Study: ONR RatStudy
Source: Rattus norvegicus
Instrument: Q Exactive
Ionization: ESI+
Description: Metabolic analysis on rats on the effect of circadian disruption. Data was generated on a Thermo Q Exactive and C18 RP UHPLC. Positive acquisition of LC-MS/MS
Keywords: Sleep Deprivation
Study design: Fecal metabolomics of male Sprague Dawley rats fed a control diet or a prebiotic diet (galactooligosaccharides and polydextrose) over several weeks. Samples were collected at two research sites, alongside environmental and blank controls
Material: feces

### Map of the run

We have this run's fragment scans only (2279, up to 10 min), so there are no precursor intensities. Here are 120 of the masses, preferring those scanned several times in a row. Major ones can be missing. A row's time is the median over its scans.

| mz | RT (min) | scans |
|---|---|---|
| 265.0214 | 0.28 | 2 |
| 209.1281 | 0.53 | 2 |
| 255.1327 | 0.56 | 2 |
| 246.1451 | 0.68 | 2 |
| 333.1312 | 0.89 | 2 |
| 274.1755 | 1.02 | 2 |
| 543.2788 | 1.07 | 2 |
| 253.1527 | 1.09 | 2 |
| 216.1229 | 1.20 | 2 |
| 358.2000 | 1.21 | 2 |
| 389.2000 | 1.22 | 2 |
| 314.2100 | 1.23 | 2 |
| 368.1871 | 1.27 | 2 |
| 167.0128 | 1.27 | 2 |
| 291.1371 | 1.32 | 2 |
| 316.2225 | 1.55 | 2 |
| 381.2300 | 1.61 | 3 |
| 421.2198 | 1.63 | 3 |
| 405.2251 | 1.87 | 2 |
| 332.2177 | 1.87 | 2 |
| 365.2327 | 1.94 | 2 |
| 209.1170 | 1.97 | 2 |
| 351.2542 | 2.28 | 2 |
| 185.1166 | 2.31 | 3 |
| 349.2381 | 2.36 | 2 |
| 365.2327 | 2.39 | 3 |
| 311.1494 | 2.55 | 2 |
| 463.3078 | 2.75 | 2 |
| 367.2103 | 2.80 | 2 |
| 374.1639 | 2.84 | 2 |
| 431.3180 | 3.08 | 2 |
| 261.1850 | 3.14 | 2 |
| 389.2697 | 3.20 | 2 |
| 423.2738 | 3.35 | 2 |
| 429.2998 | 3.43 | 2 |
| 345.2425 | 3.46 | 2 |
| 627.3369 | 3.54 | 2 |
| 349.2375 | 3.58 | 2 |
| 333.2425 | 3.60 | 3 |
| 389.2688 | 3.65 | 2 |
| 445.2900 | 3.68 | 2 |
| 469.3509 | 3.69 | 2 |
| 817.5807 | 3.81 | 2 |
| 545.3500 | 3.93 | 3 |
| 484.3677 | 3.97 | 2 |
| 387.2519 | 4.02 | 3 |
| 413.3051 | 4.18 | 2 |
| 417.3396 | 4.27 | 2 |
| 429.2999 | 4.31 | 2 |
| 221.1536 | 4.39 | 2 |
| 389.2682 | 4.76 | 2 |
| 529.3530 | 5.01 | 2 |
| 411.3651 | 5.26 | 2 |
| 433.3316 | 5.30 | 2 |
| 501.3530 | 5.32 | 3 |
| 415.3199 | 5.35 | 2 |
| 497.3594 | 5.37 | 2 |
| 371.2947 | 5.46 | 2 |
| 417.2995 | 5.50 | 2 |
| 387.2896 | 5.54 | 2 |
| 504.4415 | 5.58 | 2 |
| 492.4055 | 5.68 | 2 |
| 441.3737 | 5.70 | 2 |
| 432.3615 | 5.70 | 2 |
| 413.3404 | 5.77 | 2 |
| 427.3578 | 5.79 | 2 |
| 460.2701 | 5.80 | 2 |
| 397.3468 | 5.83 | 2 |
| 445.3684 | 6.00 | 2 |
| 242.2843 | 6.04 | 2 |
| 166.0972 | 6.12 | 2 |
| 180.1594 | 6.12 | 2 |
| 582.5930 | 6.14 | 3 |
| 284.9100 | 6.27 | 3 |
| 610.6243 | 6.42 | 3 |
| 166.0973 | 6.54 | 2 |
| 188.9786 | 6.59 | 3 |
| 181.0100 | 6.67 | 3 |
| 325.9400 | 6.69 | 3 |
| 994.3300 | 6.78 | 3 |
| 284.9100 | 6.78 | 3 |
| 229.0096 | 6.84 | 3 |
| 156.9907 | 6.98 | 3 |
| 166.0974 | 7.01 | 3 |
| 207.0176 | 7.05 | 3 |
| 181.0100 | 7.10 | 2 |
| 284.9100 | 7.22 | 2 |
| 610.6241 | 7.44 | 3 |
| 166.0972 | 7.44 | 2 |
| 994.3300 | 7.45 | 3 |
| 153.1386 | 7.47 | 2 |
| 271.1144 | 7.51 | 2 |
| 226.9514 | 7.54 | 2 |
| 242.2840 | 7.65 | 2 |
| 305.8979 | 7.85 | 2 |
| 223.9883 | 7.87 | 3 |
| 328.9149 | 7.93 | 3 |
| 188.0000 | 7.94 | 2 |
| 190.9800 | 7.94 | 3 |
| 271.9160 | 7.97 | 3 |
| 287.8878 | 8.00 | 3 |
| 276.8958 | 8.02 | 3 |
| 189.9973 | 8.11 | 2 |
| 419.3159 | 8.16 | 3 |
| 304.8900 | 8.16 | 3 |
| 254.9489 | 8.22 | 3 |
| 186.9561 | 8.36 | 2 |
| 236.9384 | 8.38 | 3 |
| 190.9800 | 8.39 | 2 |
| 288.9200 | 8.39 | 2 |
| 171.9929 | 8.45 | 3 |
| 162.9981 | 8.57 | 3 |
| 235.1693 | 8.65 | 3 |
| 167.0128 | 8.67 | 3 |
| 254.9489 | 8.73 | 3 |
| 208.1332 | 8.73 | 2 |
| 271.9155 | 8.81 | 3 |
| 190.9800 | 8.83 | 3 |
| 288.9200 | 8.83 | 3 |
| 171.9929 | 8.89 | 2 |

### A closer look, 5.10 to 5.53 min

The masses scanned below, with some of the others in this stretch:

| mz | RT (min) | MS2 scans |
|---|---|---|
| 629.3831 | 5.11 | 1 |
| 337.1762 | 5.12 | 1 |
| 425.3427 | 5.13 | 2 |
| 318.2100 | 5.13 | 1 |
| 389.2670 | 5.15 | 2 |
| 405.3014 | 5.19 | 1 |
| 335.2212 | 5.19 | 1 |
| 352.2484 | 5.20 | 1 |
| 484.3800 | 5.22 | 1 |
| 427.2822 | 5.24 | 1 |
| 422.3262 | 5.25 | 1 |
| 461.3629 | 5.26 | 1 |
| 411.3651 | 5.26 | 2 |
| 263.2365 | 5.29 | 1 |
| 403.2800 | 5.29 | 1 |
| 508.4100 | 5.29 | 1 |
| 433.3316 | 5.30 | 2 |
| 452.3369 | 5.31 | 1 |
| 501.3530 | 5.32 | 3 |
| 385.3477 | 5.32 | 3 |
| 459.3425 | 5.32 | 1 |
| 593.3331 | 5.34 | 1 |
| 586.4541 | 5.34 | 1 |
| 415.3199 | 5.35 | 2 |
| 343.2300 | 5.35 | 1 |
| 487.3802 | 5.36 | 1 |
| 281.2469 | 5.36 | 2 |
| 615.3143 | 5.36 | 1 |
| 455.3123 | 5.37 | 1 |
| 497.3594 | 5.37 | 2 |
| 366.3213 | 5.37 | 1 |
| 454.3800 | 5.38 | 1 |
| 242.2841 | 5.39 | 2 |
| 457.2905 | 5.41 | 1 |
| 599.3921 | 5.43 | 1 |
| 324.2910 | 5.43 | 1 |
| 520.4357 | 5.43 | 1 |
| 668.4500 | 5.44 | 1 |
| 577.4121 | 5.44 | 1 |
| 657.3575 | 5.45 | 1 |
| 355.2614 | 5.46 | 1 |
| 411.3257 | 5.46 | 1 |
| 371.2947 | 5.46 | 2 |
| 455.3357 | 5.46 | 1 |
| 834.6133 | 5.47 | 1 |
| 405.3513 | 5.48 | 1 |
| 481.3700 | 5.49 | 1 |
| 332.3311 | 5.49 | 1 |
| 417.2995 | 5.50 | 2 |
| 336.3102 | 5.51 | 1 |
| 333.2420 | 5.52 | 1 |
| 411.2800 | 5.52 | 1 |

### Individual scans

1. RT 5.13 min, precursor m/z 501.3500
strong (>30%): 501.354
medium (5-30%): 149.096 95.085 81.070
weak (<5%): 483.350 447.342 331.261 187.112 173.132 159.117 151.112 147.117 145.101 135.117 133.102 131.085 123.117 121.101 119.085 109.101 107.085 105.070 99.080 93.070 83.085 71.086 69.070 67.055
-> Small ions: 159.117 C12H15+, 147.117 C11H15+, 145.101 C11H13+, 135.117 C10H15+, 133.102 C10H13+, 131.085 C10H11+, 123.117 C9H15+, 119.085 C9H11+, 109.101 C8H13+, 107.085 C8H11+, 105.070 C8H9+, 95.085 C7H11+, 93.070 C7H9+, 83.085 C6H11+, 81.070 C6H9+, 71.086 C5H11+, 69.070 C5H9+, 67.055 C5H7+.

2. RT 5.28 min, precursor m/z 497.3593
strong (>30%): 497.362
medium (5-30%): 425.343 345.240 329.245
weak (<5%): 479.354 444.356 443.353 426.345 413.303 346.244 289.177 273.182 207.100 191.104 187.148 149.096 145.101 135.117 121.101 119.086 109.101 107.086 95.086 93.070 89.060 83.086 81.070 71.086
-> Best ion formula, uncertain: C30H50NaO4+. This scan alone may not settle the call.
Peak assignments: 497.362 = C30H50NaO4+ precursor | 425.343 = C29H45O2+ | 289.177 = C16H26NaO3+ | 273.182 = C16H26NaO2+ | 207.100 = C10H16NaO3+ | 191.104 = C10H16NaO2+ | 187.148 = C14H19+ | 149.096 = C10H13O+ | 145.101 = C11H13+ | 135.117 = C10H15+ | 119.086 = C9H11+ | 109.101 = C8H13+ | 107.086 = C8H11+ | 95.086 = C7H11+ | 93.070 = C7H9+ | 83.086 = C6H11+ | 81.070 = C6H9+ | 71.086 = C5H11+

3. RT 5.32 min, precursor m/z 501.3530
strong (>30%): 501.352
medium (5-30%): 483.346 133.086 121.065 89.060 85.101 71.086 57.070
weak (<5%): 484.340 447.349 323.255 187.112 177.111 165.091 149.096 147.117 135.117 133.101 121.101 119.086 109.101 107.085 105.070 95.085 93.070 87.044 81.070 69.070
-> Best ion formula, uncertain: C29H50NaO5+. This scan alone may not settle the call.
Peak assignments: 501.352 = C29H50NaO5+ precursor | 483.346 = C29H48NaO4+ loss of H2O | 447.349 = C28H47O4+ loss of CH3NaO | 323.255 = C18H36NaO3+ | 187.112 = C13H15O+ | 165.091 = C10H13O2+ | 149.096 = C10H13O+ | 147.117 = C11H15+ | 135.117 = C10H15+ | 133.101 = C10H13+ | 121.065 = C8H9O+ | 119.086 = C9H11+ | 109.101 = C8H13+ | 107.085 = C8H11+ | 105.070 = C8H9+ | 95.085 = C7H11+ | 93.070 = C7H9+ | 87.044 = C4H7O2+ | 85.101 = C6H13+ | 81.070 = C6H9+ | 71.086 = C5H11+ | 69.070 = C5H9+ | 57.070 = C4H9+

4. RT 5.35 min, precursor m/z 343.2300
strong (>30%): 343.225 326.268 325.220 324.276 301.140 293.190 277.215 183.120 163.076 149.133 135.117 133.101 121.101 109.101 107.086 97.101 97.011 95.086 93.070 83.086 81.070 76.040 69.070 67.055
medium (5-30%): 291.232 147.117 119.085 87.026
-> Precursor loses H2O to 325.220. Small ions: 149.133 C11H17+, 135.117 C10H15+, 133.101 C10H13+, 119.085 C9H11+, 109.101 C8H13+, 107.086 C8H11+, 97.101 C7H13+, 95.086 C7H11+, 93.070 C7H9+, 83.086 C6H11+, 81.070 C6H9+, 76.040 C2H6NO2+, 69.070 C5H9+, 67.055 C5H7+.

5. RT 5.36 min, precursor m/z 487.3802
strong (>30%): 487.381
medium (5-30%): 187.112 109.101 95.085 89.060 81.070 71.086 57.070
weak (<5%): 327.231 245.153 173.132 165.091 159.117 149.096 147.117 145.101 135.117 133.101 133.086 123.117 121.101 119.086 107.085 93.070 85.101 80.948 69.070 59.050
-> Best ion formula, uncertain: C31H51O4+. This scan alone may not settle the call.
Peak assignments: 487.381 = C31H51O4+ precursor | 327.231 = C22H31O2+ | 245.153 = C16H21O2+ | 187.112 = C13H15O+ | 173.132 = C13H17+ | 165.091 = C10H13O2+ | 159.117 = C12H15+ | 149.096 = C10H13O+ | 147.117 = C11H15+ | 145.101 = C11H13+ | 135.117 = C10H15+ | 133.101 = C10H13+ | 123.117 = C9H15+ | 119.086 = C9H11+ | 109.101 = C8H13+ | 107.085 = C8H11+ | 95.085 = C7H11+ | 93.070 = C7H9+ | 85.101 = C6H13+ | 81.070 = C6H9+ | 71.086 = C5H11+ | 69.070 = C5H9+ | 59.050 = C3H7O+ | 57.070 = C4H9+

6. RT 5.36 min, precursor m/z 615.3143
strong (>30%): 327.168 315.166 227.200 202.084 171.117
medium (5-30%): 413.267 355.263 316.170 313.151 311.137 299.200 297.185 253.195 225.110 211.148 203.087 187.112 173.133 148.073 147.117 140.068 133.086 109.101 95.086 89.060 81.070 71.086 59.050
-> Best ion formula, uncertain: C33H44N4NaO6+.
Peak assignments: 253.195 = C19H25+ | 227.200 = C14H27O2+ | 211.148 = C16H19+ | 187.112 = C13H15O+ | 173.133 = C13H17+ | 171.117 = C13H15+ | 148.073 = C7H11NNaO+ | 147.117 = C11H15+ | 140.068 = C5H11NNaO2+ | 109.101 = C8H13+ | 95.086 = C7H11+ | 81.070 = C6H9+ | 71.086 = C5H11+ | 59.050 = C3H7O+

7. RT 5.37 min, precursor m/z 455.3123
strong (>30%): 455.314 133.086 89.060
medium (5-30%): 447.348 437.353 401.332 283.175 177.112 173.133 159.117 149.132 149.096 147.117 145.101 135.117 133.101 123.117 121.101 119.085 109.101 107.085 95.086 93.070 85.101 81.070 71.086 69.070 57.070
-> Best ion formula, uncertain: C27H44NaO4+. Another ion of the same compound would help confirm this.
Peak assignments: 455.314 = C27H44NaO4+ precursor | 173.133 = C13H17+ | 159.117 = C12H15+ | 149.132 = C11H17+ | 149.096 = C10H13O+ | 147.117 = C11H15+ | 145.101 = C11H13+ | 135.117 = C10H15+ | 133.101 = C10H13+ | 123.117 = C9H15+ | 119.085 = C9H11+ | 109.101 = C8H13+ | 107.085 = C8H11+ | 95.086 = C7H11+ | 93.070 = C7H9+ | 85.101 = C6H13+ | 81.070 = C6H9+ | 71.086 = C5H11+ | 69.070 = C5H9+ | 57.070 = C4H9+

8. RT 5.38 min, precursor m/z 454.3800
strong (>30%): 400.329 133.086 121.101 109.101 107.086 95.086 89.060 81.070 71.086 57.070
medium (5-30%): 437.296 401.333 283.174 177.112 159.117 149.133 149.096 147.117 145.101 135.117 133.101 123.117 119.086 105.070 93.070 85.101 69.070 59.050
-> Small ions: 159.117 C12H15+, 149.133 C11H17+, 147.117 C11H15+, 145.101 C11H13+, 135.117 C10H15+, 133.101 C10H13+, 123.117 C9H15+, 119.086 C9H11+, 109.101 C8H13+, 107.086 C8H11+, 105.070 C8H9+, 95.086 C7H11+, 93.070 C7H9+, 89.060 C4H9O2+, 85.101 C6H13+, 81.070 C6H9+, 71.086 C5H11+, 69.070 C5H9+, 59.050 C3H7O+, 57.070 C4H9+.

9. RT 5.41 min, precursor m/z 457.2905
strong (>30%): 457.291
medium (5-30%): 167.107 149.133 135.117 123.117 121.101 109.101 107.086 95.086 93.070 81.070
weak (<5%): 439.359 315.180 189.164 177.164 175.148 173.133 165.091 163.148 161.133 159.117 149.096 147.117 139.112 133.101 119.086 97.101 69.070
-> Best ion formula, uncertain: C20H45N2O7S+. Another ion of the same compound would help confirm this.
Peak assignments: 457.291 = C20H45N2O7S+ precursor | 189.164 = C14H21+ | 177.164 = C13H21+ | 175.148 = C13H19+ | 173.133 = C13H17+ | 167.107 = C10H15O2+ | 165.091 = C10H13O2+ | 163.148 = C12H19+ | 161.133 = C12H17+ | 159.117 = C12H15+ | 149.133 = C11H17+ | 149.096 = C10H13O+ | 147.117 = C11H15+ | 139.112 = C9H15O+ | 135.117 = C10H15+ | 133.101 = C10H13+ | 123.117 = C9H15+ | 119.086 = C9H11+ | 109.101 = C8H13+ | 107.086 = C8H11+ | 97.101 = C7H13+ | 95.086 = C7H11+ | 93.070 = C7H9+ | 81.070 = C6H9+ | 69.070 = C5H9+

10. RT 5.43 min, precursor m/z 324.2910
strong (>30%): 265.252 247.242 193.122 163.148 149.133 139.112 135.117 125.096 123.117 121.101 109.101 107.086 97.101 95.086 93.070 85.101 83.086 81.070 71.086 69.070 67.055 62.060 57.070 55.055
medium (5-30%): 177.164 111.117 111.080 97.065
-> Level 3: NAE 18:2 | C20H37NO2 | [M+H]+.
Peak assignments: 265.252 = C18H33O+ loss of C2H5NO | 247.242 = C18H31+ loss of C2H7NO2 | 177.164 = C13H21+ | 163.148 = C12H19+ | 149.133 = C11H17+ | 139.112 = C9H15O+ | 135.117 = C10H15+ | 125.096 = C8H13O+ | 123.117 = C9H15+ | 111.117 = C8H15+ | 111.080 = C7H11O+ | 109.101 = C8H13+ | 107.086 = C8H11+ | 97.101 = C7H13+ | 97.065 = C6H9O+ | 95.086 = C7H11+ | 93.070 = C7H9+ | 85.101 = C6H13+ | 83.086 = C6H11+ | 81.070 = C6H9+ | 71.086 = C5H11+ | 69.070 = C5H9+ | 67.055 = C5H7+ | 62.060 = C2H8NO+ | 57.070 = C4H9+ | 55.055 = C4H7+

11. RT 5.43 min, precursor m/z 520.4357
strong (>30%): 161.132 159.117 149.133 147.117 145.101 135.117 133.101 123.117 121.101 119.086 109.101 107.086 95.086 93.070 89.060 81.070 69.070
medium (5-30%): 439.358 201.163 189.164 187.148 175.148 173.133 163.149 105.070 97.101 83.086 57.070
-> Best ion formula, uncertain: C32H58NO4+. This spectrum alone may not be enough to confirm it.
Peak assignments: 439.358 = C30H47O2+ | 201.163 = C15H21+ | 189.164 = C14H21+ | 187.148 = C14H19+ | 175.148 = C13H19+ | 173.133 = C13H17+ | 163.149 = C12H19+ | 161.132 = C12H17+ | 159.117 = C12H15+ | 149.133 = C11H17+ | 147.117 = C11H15+ | 145.101 = C11H13+ | 135.117 = C10H15+ | 133.101 = C10H13+ | 123.117 = C9H15+ | 119.086 = C9H11+ | 109.101 = C8H13+ | 107.086 = C8H11+ | 105.070 = C8H9+ | 97.101 = C7H13+ | 95.086 = C7H11+ | 93.070 = C7H9+ | 83.086 = C6H11+ | 81.070 = C6H9+ | 69.070 = C5H9+ | 57.070 = C4H9+

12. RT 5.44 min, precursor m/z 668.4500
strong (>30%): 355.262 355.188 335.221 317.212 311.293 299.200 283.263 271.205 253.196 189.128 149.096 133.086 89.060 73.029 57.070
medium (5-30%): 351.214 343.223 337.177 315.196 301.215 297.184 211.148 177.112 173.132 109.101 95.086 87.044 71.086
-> Best ion formula, uncertain: C40H62NO7+. This scan alone may not settle the call.
Peak assignments: 355.262 = C24H35O2+ | 351.214 = C20H31O5+ | 335.221 = C20H31O4+ | 317.212 = C20H29O3+ | 315.196 = C20H27O3+ | 311.293 = C20H39O2+ | 301.215 = C20H29O2+ | 299.200 = C20H27O2+ | 297.184 = C20H25O2+ | 283.263 = C18H35O2+ | 271.205 = C19H27O+ | 253.196 = C19H25+ | 211.148 = C16H19+ | 189.128 = C13H17O+ | 173.132 = C13H17+ | 149.096 = C10H13O+ | 109.101 = C8H13+ | 95.086 = C7H11+ | 87.044 = C4H7O2+ | 73.029 = C3H5O2+ | 71.086 = C5H11+ | 57.070 = C4H9+

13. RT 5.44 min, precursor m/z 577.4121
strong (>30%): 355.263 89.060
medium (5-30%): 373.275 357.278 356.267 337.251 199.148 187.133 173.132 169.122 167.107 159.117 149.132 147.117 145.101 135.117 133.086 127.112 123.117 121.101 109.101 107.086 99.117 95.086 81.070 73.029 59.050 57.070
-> Best ion formula, uncertain: C34H57O7+.
Peak assignments: 373.275 = C24H37O3+ | 357.278 = C24H37O2+ | 355.263 = C24H35O2+ | 199.148 = C15H19+ | 187.133 = C10H19O3+ | 173.132 = C13H17+ | 169.122 = C10H17O2+ | 167.107 = C10H15O2+ | 159.117 = C12H15+ | 149.132 = C11H17+ | 147.117 = C11H15+ | 145.101 = C11H13+ | 135.117 = C10H15+ | 127.112 = C8H15O+ | 123.117 = C9H15+ | 109.101 = C8H13+ | 107.086 = C8H11+ | 99.117 = C7H15+ | 95.086 = C7H11+ | 81.070 = C6H9+ | 73.029 = C3H5O2+ | 59.050 = C3H7O+ | 57.070 = C4H9+

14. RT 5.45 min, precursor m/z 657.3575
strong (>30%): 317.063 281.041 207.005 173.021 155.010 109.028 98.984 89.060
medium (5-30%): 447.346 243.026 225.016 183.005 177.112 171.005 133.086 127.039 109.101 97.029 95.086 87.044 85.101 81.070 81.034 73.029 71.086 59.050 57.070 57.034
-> Small ions: 109.101 C8H13+, 95.086 C7H11+, 89.060 C4H9O2+, 87.044 C4H7O2+, 85.101 C6H13+, 81.070 C6H9+, 73.029 C3H5O2+, 71.086 C5H11+, 59.050 C3H7O+, 57.070 C4H9+, 57.034 C3H5O+. Formula candidates: C35H54NaO10+ 0.10.

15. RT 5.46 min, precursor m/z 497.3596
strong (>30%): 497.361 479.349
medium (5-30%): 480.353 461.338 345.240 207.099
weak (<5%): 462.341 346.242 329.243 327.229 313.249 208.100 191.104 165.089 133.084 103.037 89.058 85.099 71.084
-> Ion C30H50NaO4+, likely [M+Na]+ of C30H50O4; structure open.
Peak assignments: 497.361 = C30H50NaO4+ precursor | 479.349 = C30H48NaO3+ loss of H2O | 327.229 = C20H32NaO2+ | 207.099 = C10H16NaO3+ | 191.104 = C10H16NaO2+
Ranked candidates for C30H50O4 [M+Na]+: CC(C)=CCCC(C)=CCCC(C)=CCCC=C(C)CCC=C(C)CCC=C(CO)C(O)(O)O: 9% | CC(C)=CCCC(C)=CC(O)CC(C)=CCCC1(C)C(CCCO)C(=C(C)C=O)CCC1(C)O: 8% | CC(C)=CCCC(C)=CC(OC1(O)CC2CCC1(C)C2(C)C)OC1(O)CC2CCC1(C)C2(C)C: 3% | other: 80%

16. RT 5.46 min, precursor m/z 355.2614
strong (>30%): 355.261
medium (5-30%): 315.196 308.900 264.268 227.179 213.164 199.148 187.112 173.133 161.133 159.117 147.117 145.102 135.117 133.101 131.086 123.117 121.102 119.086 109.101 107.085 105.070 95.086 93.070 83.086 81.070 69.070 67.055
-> Ion C24H35O2+, likely [M+H-2H2O]+ of C24H38O4; structure open. Class: Steroids and steroid derivatives.
Peak assignments: 355.261 = C24H35O2+ precursor | 227.179 = C17H23+ | 213.164 = C16H21+ | 199.148 = C15H19+ | 187.112 = C13H15O+ | 173.133 = C13H17+ | 161.133 = C12H17+ | 159.117 = C12H15+ | 147.117 = C11H15+ | 145.102 = C11H13+ | 135.117 = C10H15+ | 133.101 = C10H13+ | 131.086 = C10H11+ | 123.117 = C9H15+ | 119.086 = C9H11+ | 109.101 = C8H13+ | 107.085 = C8H11+ | 105.070 = C8H9+ | 95.086 = C7H11+ | 93.070 = C7H9+ | 83.086 = C6H11+ | 81.070 = C6H9+ | 69.070 = C5H9+ | 67.055 = C5H7+
Ranked candidates for C24H38O4 [M+H-2H2O]+: CC(CCC(=O)O)C1CCC2C3C(O)CC4CCC=CC4(C)C3CC(O)C12C: 5% | Apocholic acid, CC(CCC(=O)O)C1CCC2=C3CCC4CC(O)CCC4(C)C3CC(O)C21C: 5% | other: 90%

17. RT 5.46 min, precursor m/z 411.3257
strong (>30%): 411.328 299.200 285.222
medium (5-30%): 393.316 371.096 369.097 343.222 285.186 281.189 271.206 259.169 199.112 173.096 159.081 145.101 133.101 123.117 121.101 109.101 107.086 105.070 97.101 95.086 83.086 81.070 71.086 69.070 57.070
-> Composition C28H43O2+; not identified further.
Peak assignments: 411.328 = C28H43O2+ precursor | 393.316 = C28H41O+ loss of H2O | 299.200 = C20H27O2+ | 285.222 = C20H29O+ | 285.186 = C19H25O2+ | 281.189 = C20H25O+ | 271.206 = C19H27O+ | 259.169 = C17H23O2+ | 199.112 = C14H15O+ | 173.096 = C12H13O+ | 159.081 = C11H11O+ | 145.101 = C11H13+ | 133.101 = C10H13+ | 123.117 = C9H15+ | 109.101 = C8H13+ | 107.086 = C8H11+ | 105.070 = C8H9+ | 97.101 = C7H13+ | 95.086 = C7H11+ | 83.086 = C6H11+ | 81.070 = C6H9+ | 71.086 = C5H11+ | 69.070 = C5H9+ | 57.070 = C4H9+

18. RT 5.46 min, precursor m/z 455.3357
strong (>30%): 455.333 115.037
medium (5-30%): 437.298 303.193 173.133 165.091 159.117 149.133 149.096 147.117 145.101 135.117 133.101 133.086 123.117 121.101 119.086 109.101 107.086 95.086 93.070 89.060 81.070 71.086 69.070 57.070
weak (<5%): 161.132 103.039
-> Best ion formula, uncertain: C24H48NaO6+.
Peak assignments: 455.333 = C24H48NaO6+ precursor | 173.133 = C13H17+ | 165.091 = C10H13O2+ | 161.132 = C12H17+ | 159.117 = C12H15+ | 149.133 = C11H17+ | 149.096 = C10H13O+ | 147.117 = C11H15+ | 145.101 = C11H13+ | 135.117 = C10H15+ | 133.101 = C10H13+ | 123.117 = C9H15+ | 119.086 = C9H11+ | 115.037 = C3H8NaO3+ | 109.101 = C8H13+ | 107.086 = C8H11+ | 103.039 = C4H7O3+ | 95.086 = C7H11+ | 93.070 = C7H9+ | 81.070 = C6H9+ | 71.086 = C5H11+ | 69.070 = C5H9+ | 57.070 = C4H9+

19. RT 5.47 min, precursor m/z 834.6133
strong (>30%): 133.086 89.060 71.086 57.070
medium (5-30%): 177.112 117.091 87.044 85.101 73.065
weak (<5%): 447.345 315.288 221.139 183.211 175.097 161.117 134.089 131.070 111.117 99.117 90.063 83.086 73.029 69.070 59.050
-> Ion C41H88NO15+, likely [M+NH4]+ of C41H84O15; structure open.
Peak assignments: 447.345 = C28H47O4+ | 177.112 = C8H17O4+ | 133.086 = C6H13O3+ | 131.070 = C6H11O3+ | 117.091 = C6H13O2+ | 89.060 = C4H9O2+ | 87.044 = C4H7O2+ | 85.101 = C6H13+ | 73.065 = C4H9O+ | 71.086 = C5H11+ | 69.070 = C5H9+ | 57.070 = C4H9+
Ranked candidates for C41H84O15 [M+NH4]+: CCCCCCCCCCCCCOCCOCCOCCOCCOCCOCCOCCOCCOCCOCCOCCOCCOCCOCCO: 28% | CC(C)CCCCCCCCCCOCCOCCOCCOCCOCCOCCOCCOCCOCCOCCOCCOCCOCCOCCO: 6% | other: 66%

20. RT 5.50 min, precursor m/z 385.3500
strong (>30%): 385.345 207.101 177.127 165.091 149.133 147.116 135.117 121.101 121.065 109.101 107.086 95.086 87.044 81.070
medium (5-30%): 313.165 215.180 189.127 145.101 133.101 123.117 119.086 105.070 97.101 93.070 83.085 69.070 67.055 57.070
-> Small ions: 149.133 C11H17+, 147.116 C11H15+, 145.101 C11H13+, 135.117 C10H15+, 133.101 C10H13+, 123.117 C9H15+, 119.086 C9H11+, 109.101 C8H13+, 107.086 C8H11+, 105.070 C8H9+, 97.101 C7H13+, 95.086 C7H11+, 93.070 C7H9+, 87.044 C4H7O2+, 83.085 C6H11+, 81.070 C6H9+, 69.070 C5H9+, 67.055 C5H7+, 57.070 C4H9+.

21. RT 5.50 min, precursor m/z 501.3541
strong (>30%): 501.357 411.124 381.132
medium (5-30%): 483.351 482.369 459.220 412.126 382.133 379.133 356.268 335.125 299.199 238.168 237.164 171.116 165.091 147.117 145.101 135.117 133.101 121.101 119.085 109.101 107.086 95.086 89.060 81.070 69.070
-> Best ion formula, uncertain: C31H49O5+. This scan alone may not settle the call.

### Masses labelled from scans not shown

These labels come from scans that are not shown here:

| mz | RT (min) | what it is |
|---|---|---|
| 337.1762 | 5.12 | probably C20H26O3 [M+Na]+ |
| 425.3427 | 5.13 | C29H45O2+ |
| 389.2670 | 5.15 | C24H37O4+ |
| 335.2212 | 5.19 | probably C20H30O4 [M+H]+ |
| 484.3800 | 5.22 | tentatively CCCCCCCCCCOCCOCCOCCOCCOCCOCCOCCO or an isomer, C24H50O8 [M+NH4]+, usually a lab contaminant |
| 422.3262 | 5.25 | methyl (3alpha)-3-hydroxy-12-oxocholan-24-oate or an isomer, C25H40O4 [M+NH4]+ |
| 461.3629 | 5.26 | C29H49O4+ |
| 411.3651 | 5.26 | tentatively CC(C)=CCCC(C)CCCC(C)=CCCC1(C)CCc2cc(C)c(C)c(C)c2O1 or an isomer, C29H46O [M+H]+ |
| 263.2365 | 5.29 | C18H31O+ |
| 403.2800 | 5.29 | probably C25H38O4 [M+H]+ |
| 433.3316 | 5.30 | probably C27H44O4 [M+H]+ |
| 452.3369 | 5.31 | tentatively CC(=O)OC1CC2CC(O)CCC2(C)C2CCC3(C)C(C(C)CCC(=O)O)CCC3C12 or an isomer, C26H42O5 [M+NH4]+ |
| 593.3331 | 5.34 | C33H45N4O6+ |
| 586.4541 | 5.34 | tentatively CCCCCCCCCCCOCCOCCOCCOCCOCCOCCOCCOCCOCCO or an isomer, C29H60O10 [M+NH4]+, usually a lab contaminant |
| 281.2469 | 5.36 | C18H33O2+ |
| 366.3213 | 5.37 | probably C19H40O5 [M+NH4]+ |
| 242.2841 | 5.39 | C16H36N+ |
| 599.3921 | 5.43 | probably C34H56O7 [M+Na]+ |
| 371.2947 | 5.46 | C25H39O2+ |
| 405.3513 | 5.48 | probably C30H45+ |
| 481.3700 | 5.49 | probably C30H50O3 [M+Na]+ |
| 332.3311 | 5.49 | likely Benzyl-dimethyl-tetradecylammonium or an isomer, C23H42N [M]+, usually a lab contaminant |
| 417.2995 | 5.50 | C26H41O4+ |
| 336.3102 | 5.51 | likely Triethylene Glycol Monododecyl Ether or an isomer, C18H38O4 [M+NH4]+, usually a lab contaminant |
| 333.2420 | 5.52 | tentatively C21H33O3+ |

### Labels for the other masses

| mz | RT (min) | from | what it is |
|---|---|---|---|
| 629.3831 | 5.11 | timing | probably [2M+H]+ of the molecule that gives 337.1762 (C20H26O3) |
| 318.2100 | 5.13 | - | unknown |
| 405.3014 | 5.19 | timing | probably [M+H]+ of the molecule that gives 422.3262 (C25H40O4) |
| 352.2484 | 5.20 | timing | probably [M+NH4]+ of the molecule that gives 335.2212 (C20H30O4) |
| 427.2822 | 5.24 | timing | probably [M+Na]+ of the molecule that gives 422.3262 (C25H40O4) |
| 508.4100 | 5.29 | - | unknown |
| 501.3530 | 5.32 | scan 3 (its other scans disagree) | tentatively C29H50NaO5+ |
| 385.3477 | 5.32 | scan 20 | unknown |
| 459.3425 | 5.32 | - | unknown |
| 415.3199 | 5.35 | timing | probably [M+H-H2O]+ of the molecule that gives 433.3316 (C27H44O4) |
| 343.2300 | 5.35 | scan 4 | unknown |
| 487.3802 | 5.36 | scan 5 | tentatively C31H51O4+ |
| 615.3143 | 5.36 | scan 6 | tentatively C33H44N4NaO6+ |
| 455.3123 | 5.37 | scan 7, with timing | probably [M+Na]+ of the molecule that gives 433.3316 (C27H44O4) |
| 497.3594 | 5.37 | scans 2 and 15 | probably C30H50O4 [M+Na]+ |
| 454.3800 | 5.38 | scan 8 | unknown |
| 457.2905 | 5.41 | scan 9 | tentatively C20H45N2O7S+ |
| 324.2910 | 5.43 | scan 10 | NAE 18:2, C20H37NO2 [M+H]+ |
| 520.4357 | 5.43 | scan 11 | tentatively C32H58NO4+ |
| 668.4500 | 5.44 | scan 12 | tentatively C40H62NO7+ |
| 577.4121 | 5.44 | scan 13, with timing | probably [M+H]+ of the molecule that gives 599.3921 (C34H56O7) |
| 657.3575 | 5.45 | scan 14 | unknown |
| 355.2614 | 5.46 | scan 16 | probably C24H38O4 [M+H-2H2O]+ |
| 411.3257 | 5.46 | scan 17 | C28H43O2+ |
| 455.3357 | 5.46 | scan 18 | tentatively C24H48NaO6+ |
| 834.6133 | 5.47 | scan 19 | probably C41H84O15 [M+NH4]+ |
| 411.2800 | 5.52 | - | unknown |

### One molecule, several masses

- At 5.12 min, 2 masses probably come from one molecule, C20H26O3: 337.1762 [M+Na]+ and 629.3831 [2M+H]+.
- At 5.19 min, 2 masses probably come from one molecule, C20H30O4: 335.2212 [M+H]+ and 352.2484 [M+NH4]+.
- At 5.25 min, 3 masses probably come from one molecule, methyl (3alpha)-3-hydroxy-12-oxocholan-24-oate or an isomer (C25H40O4): 422.3262 [M+NH4]+, 405.3014 [M+H]+ and 427.2822 [M+Na]+.
- At 5.30 min, 3 masses probably come from one molecule, C27H44O4: 433.3316 [M+H]+, 455.3123 [M+Na]+ and 415.3199 [M+H-H2O]+.
- At 5.43 min, 2 masses probably come from one molecule, C34H56O7: 599.3921 [M+Na]+ and 577.4121 [M+H]+.